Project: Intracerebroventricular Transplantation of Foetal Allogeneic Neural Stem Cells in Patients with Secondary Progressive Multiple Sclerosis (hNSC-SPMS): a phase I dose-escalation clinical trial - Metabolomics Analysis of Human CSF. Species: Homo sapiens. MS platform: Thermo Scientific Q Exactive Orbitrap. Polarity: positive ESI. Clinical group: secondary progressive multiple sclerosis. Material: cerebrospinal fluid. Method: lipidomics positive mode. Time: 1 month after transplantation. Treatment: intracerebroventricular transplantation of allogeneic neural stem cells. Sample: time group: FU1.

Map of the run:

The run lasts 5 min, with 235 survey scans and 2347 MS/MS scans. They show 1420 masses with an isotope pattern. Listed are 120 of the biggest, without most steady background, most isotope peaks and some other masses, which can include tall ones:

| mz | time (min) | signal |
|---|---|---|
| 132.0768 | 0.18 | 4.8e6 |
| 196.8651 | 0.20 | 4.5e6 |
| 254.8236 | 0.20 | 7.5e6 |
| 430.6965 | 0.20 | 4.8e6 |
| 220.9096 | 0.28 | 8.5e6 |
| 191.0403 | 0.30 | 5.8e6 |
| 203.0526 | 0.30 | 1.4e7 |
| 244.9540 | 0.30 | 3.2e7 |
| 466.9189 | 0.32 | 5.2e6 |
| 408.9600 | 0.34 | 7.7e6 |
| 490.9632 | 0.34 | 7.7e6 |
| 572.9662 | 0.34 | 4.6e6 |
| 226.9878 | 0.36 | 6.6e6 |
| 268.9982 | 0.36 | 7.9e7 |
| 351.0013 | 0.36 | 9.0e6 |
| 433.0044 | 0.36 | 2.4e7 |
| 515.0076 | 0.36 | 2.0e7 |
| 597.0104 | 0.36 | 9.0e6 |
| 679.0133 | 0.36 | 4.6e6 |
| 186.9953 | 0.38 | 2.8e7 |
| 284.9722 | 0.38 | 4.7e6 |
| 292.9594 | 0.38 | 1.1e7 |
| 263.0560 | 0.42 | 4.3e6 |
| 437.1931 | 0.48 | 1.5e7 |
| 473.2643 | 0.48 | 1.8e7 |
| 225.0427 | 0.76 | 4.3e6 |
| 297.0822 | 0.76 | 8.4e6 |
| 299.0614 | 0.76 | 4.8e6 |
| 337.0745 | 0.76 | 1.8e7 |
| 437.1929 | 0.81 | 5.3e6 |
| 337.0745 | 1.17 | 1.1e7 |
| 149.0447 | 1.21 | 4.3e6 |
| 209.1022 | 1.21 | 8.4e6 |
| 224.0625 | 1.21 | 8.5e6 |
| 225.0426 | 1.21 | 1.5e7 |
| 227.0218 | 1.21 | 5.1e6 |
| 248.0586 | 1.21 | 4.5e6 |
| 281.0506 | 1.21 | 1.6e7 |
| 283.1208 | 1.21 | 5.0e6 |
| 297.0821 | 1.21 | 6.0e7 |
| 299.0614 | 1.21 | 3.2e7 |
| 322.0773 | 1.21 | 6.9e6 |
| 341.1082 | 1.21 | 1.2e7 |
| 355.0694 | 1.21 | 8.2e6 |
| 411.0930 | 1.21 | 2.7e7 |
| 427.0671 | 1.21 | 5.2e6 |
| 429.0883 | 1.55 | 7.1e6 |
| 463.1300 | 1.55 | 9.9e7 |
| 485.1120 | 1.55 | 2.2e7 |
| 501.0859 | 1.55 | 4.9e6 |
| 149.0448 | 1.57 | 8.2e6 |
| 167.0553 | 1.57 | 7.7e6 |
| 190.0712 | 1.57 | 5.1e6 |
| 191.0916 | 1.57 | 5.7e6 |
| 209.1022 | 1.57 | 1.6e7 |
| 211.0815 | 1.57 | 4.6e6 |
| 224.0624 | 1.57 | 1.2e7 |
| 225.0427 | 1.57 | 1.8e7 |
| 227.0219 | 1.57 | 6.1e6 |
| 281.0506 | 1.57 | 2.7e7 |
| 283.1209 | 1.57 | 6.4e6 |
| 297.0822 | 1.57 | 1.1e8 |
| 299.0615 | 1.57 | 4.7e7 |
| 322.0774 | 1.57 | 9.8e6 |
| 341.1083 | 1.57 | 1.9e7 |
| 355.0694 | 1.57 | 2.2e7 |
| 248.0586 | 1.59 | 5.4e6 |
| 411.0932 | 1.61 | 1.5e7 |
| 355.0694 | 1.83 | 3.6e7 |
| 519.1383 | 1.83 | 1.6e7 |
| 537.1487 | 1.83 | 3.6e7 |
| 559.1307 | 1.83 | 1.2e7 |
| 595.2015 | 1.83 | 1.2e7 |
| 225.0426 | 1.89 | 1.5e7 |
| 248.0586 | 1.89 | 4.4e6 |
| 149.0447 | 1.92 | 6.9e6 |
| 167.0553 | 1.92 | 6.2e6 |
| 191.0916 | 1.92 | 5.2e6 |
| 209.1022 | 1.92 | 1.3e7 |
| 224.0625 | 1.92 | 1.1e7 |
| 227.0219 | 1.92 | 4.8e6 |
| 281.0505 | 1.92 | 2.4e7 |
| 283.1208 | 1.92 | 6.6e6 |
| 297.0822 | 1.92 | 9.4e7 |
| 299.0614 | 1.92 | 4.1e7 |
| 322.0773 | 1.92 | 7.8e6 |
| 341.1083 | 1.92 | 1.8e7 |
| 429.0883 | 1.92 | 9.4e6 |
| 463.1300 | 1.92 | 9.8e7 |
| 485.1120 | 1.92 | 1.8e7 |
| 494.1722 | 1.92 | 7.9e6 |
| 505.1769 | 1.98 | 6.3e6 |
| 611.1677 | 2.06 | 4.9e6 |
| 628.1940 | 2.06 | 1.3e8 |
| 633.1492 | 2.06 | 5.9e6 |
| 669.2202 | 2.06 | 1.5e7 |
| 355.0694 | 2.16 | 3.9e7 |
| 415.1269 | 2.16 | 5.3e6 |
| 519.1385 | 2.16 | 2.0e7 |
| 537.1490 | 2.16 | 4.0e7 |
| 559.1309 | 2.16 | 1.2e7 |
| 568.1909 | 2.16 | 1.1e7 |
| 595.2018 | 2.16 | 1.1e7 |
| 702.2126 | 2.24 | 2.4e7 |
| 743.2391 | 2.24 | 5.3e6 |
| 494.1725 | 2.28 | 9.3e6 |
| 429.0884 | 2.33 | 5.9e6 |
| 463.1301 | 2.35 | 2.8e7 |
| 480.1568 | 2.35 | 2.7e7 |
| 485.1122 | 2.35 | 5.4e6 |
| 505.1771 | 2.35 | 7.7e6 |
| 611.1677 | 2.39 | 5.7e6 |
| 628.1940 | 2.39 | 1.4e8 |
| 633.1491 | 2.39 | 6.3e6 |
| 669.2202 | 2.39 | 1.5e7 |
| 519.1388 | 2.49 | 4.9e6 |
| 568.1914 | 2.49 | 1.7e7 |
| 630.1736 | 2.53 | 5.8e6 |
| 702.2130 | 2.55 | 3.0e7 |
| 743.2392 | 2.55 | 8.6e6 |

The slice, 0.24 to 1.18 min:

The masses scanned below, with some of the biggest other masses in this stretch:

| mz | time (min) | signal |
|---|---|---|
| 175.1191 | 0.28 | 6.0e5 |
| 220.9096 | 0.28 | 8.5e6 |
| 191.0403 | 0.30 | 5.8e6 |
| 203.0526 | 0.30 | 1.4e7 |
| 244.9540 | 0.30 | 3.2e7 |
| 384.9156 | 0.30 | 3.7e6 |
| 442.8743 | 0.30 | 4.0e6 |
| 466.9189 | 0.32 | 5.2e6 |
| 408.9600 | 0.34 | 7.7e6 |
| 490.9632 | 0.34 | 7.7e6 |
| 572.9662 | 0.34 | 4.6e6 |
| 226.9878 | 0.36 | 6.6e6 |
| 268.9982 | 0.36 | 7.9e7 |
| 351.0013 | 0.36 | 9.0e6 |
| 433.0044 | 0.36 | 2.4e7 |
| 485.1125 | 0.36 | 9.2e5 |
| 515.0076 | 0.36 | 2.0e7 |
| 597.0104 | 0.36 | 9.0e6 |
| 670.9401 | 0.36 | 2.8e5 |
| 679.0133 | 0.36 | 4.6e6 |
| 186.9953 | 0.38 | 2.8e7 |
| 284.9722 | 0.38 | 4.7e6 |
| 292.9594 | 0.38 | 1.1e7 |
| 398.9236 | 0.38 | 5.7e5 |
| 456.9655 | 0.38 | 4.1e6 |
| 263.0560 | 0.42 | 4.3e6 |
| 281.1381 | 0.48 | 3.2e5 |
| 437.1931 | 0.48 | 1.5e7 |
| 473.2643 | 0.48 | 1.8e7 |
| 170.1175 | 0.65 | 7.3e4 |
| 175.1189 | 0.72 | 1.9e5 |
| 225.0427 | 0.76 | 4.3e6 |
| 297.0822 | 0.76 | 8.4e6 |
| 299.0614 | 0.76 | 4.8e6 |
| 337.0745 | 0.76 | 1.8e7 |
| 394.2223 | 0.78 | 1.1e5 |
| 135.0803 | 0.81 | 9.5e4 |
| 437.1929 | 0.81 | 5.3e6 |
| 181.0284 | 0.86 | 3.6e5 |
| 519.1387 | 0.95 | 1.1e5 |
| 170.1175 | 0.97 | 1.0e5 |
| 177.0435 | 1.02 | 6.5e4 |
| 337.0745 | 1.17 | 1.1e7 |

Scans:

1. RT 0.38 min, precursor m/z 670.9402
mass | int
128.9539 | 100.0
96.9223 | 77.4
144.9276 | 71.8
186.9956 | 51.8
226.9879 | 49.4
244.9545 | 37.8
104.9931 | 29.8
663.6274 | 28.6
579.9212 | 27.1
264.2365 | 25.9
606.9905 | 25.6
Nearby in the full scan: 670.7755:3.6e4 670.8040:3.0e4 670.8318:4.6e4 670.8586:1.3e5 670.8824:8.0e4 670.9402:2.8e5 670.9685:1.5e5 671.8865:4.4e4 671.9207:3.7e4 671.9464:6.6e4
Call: Reads as inorganic or metal-containing ion. Estimated probability 0.65. The spectrum may be mixed.

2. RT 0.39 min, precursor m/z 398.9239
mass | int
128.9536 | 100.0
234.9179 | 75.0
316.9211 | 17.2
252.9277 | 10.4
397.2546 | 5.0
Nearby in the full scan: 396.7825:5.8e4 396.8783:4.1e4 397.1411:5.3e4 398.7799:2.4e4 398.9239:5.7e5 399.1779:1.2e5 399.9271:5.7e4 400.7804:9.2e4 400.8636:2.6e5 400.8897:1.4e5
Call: Reads as inorganic or metal-containing ion. Estimated probability 0.80.

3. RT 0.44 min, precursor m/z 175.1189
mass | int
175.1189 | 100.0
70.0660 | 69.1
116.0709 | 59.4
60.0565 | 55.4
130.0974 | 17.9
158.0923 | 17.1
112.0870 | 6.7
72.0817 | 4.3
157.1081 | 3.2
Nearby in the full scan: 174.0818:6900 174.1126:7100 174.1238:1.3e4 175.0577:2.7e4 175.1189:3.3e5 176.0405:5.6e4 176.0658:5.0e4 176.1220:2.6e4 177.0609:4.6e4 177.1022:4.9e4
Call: Level 2: Arginine | C6H14N4O2 | [M+H]+ | C(CCNC(=N)N)C(N)C(=O)O.
Peak formulas, by exact mass: 70.0660 = C4H8N+ | 72.0817 = C4H10N+ | 112.0870 = C5H10N3+ loss of CH5NO2 | 116.0709 = C5H10NO2+ (*CCCC(N)C(=O)O) | 130.0974 = C5H12N3O+ loss of CH3NO | 157.1081 = C6H13N4O+ loss of H2O | 158.0923 = C6H12N3O2+ loss of NH3 | 175.1189 = precursor

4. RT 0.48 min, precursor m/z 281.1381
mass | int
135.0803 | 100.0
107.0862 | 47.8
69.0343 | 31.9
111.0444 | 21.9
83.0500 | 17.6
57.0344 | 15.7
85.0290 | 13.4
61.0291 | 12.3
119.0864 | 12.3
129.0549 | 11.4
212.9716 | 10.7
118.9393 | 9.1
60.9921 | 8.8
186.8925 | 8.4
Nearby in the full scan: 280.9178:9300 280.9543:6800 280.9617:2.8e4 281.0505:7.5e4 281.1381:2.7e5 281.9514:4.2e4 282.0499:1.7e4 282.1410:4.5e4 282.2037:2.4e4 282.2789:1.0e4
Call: Composition C15H21O5+; not identified further. Estimated probability 1.00.
Peak formulas, by exact mass: 57.0344 = C3H5O+ | 60.9921 = CHO3+ | 61.0291 = C2H5O2+ | 69.0343 = C4H5O+ | 83.0500 = C5H7O+ | 85.0290 = C4H5O2+ | 107.0862 = C8H11+ | 111.0444 = C6H7O2+ | 119.0864 = C9H11+ | 129.0549 = C6H9O3+ | 135.0803 = C9H11O+
Ranked candidates for C15H22O6 [M+H-H2O]+: Cc1ccc(C2OC(CO)C(O)C(C(O)CO)O2)cc1C (27%) | Cc1ccc(C2OCC(O)C(C(O)C(O)CO)O2)cc1C (9%) | Cc1ccc(C2OCC(O)C(C(O)C(O)CO)O2)c(C)c1 (7%) | something else (57%)

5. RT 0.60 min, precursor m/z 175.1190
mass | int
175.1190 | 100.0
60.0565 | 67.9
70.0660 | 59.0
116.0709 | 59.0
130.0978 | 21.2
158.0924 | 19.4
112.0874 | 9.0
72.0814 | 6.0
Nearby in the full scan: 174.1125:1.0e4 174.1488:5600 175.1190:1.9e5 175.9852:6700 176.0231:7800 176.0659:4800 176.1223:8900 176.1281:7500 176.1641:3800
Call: C6H14N4O2, seen as [M+H]+. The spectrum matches Arginine, N=C(N)NCCCC(N)C(=O)O (MSI level 2). No standard was run, so an isomer is possible.
Peak formulas, by exact mass: 70.0660 = C4H8N+ | 72.0814 = C4H10N+ | 112.0874 = C5H10N3+ loss of CH5NO2 | 116.0709 = C5H10NO2+ (*CCCC(N)C(=O)O) | 130.0978 = C5H12N3O+ loss of CH3NO | 158.0924 = C6H12N3O2+ loss of NH3 | 175.1190 = precursor

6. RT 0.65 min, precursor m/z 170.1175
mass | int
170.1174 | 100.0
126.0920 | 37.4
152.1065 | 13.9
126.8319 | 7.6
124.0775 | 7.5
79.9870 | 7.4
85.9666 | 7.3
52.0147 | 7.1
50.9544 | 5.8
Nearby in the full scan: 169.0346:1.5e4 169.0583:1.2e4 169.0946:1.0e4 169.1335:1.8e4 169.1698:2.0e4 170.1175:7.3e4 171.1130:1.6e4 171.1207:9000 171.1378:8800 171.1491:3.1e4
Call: Composition C9H16NO2+; not identified further. Estimated probability 0.93.
Peak formulas, by exact mass: 126.0920 = C7H12NO+ loss of C2H4O | 152.1065 = C9H14NO+ loss of H2O | 170.1174 = precursor
Ranked candidates for C9H15NO2 [M+H]+: CCc1nc(CC(C)O)oc1C (in silico) (10%) | something else (90%)

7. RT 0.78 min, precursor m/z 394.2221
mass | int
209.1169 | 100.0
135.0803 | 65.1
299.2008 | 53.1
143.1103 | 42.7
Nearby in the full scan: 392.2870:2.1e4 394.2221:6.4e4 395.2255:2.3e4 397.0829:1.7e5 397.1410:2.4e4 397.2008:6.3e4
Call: Bisphenol A bis(2,3-dihydroxypropyl) ether, CC(C)(c1ccc(OCC(O)CO)cc1)c1ccc(OCC(O)CO)cc1; C21H28O6, [M+NH4]+. No standard was run. Estimated probability 0.90.
Peak formulas, by exact mass: 135.0803 = C9H11O+ | 209.1169 = C12H17O3+ (*C(C)(C)c1ccc(OCC(O)CO)cc1) | 299.2008 = C20H27O2+ loss of CH5NO4
Ranked candidates for C21H28O6 [M+NH4]+: Bisphenol A bis(2,3-dihydroxypropyl) ether, CC(C)(c1ccc(OCC(O)CO)cc1)c1ccc(OCC(O)CO)cc1 (90%) | something else (10%)

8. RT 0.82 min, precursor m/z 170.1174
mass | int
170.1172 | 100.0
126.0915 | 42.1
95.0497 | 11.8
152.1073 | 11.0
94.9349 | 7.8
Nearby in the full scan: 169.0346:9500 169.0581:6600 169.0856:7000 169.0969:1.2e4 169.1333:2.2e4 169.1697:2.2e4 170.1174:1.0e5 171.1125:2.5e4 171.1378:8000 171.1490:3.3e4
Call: Composition C9H16NO2+; not identified further. Estimated probability 0.99.
Peak formulas, by exact mass: 95.0497 = C6H7O+ loss of C3H9NO | 126.0915 = C7H12NO+ loss of C2H4O | 152.1073 = C9H14NO+ loss of H2O | 170.1172 = precursor

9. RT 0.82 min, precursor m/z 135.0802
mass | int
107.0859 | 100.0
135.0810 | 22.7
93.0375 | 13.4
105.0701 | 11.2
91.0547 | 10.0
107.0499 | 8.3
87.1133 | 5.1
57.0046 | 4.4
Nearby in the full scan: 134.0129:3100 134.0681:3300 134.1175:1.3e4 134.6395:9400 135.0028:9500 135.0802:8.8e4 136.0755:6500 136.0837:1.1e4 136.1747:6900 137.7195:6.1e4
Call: Composition C9H11O+; not identified further. Estimated probability 1.00. Class: Benzene and substituted derivatives. May be an in-source fragment.
Peak formulas, by exact mass: 91.0547 = C7H7+ loss of C2H4O | 105.0701 = C8H9+ loss of CH2O | 107.0499 = C7H7O+ loss of C2H4 | 107.0859 = C8H11+ loss of CO | 135.0810 = precursor

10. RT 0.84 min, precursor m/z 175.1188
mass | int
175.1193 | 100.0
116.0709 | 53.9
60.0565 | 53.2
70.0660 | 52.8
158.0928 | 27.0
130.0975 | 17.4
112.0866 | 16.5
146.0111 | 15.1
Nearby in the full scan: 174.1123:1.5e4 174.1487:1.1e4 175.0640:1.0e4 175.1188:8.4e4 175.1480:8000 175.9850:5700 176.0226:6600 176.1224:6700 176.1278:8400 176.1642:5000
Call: Neutral formula C6H14N4O2 ([M+H]+); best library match Arginine, SMILES OC(=O)C(N)CCCNC(=N)N.
Peak formulas, by exact mass: 70.0660 = C4H8N+ | 112.0866 = C5H10N3+ loss of CH5NO2 | 116.0709 = C5H10NO2+ (*CCCC(N)C(=O)O) | 130.0975 = C5H12N3O+ loss of CH3NO | 158.0928 = C6H12N3O2+ loss of NH3 | 175.1193 = precursor

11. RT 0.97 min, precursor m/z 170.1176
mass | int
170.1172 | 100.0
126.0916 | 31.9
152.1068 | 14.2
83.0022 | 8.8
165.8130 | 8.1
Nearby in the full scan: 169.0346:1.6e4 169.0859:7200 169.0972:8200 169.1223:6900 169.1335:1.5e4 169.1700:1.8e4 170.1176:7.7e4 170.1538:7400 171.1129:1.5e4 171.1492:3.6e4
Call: Composition C9H16NO2+; not identified further. Estimated probability 0.98.
Peak formulas, by exact mass: 126.0916 = C7H12NO+ loss of C2H4O | 152.1068 = C9H14NO+ loss of H2O | 170.1172 = precursor

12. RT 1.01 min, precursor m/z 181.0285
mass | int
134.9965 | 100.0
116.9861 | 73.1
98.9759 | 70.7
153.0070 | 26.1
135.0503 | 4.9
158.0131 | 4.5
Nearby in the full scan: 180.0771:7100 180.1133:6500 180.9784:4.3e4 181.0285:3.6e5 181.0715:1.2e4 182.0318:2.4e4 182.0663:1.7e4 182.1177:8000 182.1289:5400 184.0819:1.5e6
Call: Probably not a sample metabolite as such: calcium adduct ion, CaC6H9N2O2+. Estimated probability 0.89.

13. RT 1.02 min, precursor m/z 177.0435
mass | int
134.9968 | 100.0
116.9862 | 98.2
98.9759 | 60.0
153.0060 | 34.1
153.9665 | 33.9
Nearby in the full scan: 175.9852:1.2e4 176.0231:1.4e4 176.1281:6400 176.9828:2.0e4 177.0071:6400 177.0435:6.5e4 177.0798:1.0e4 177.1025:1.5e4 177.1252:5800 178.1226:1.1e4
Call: Probably not a sample metabolite as such: calcium adduct ion, CaC5H13O4+. A better scan would help confirm this. Estimated probability 0.94. The spectrum may be mixed.

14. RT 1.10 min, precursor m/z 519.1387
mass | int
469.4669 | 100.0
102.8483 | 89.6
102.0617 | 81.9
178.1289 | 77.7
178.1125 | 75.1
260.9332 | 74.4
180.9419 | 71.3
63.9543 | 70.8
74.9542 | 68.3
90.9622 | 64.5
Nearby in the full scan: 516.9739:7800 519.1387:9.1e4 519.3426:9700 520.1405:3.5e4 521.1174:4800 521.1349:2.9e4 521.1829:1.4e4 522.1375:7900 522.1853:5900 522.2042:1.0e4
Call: Reads as siloxane background ion. A better scan would help confirm this. Estimated probability 0.93.

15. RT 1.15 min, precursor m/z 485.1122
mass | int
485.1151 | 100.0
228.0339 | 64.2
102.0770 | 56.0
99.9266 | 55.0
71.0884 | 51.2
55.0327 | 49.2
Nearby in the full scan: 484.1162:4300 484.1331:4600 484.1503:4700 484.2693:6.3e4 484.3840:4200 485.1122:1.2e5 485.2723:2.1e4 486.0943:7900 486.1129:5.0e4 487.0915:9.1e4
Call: Best ion formula, uncertain: C23H21F3N2NaO3S+. This ion alone may not settle the call.

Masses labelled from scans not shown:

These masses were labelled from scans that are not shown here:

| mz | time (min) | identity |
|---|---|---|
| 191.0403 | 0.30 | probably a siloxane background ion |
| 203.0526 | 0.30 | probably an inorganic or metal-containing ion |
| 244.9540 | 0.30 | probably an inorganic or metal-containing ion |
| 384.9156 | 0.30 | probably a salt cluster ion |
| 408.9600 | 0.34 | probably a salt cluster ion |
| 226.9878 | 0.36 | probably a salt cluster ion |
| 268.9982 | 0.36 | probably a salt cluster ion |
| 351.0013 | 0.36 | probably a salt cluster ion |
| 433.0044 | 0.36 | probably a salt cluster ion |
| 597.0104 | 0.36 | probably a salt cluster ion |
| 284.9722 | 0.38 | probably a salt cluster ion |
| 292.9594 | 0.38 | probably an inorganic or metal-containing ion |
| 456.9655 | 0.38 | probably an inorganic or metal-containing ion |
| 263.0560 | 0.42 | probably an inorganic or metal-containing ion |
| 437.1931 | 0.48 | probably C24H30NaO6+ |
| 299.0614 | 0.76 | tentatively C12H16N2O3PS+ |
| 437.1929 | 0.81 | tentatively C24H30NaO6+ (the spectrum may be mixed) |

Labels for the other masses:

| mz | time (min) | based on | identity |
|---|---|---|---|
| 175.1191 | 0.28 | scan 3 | putatively Arginine, C6H14N4O2 [M+H]+ |
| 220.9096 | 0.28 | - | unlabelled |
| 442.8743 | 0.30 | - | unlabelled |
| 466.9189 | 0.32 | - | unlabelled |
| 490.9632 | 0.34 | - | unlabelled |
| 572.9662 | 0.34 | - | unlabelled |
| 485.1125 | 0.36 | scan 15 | tentatively C23H21F3N2NaO3S+ |
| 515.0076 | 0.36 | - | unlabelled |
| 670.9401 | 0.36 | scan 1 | probably an inorganic or metal-containing ion |
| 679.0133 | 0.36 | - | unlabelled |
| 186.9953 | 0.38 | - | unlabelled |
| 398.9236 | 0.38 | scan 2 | probably an inorganic or metal-containing ion |
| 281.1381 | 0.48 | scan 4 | C15H21O5+ |
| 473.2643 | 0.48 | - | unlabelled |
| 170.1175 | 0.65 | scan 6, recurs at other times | C9H16NO2+ (perhaps background, or a peak's tail) |
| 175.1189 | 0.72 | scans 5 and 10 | putatively Arginine, C6H14N4O2 [M+H]+ |
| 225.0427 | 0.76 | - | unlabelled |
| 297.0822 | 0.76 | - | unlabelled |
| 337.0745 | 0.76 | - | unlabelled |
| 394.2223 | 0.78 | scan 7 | Bisphenol A bis(2,3-dihydroxypropyl) ether, C21H28O6 [M+NH4]+, usually a lab contaminant |
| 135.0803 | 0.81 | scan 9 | C9H11O+ |
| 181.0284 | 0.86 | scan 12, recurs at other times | probably a calcium adduct ion (perhaps background, or a peak's tail) |
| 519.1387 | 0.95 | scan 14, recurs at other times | probably a siloxane background ion (perhaps background, or a peak's tail) |
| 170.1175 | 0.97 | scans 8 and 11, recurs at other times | C9H16NO2+ (perhaps background, or a peak's tail) |
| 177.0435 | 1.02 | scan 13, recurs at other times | probably a calcium adduct ion (perhaps background, or a peak's tail) |
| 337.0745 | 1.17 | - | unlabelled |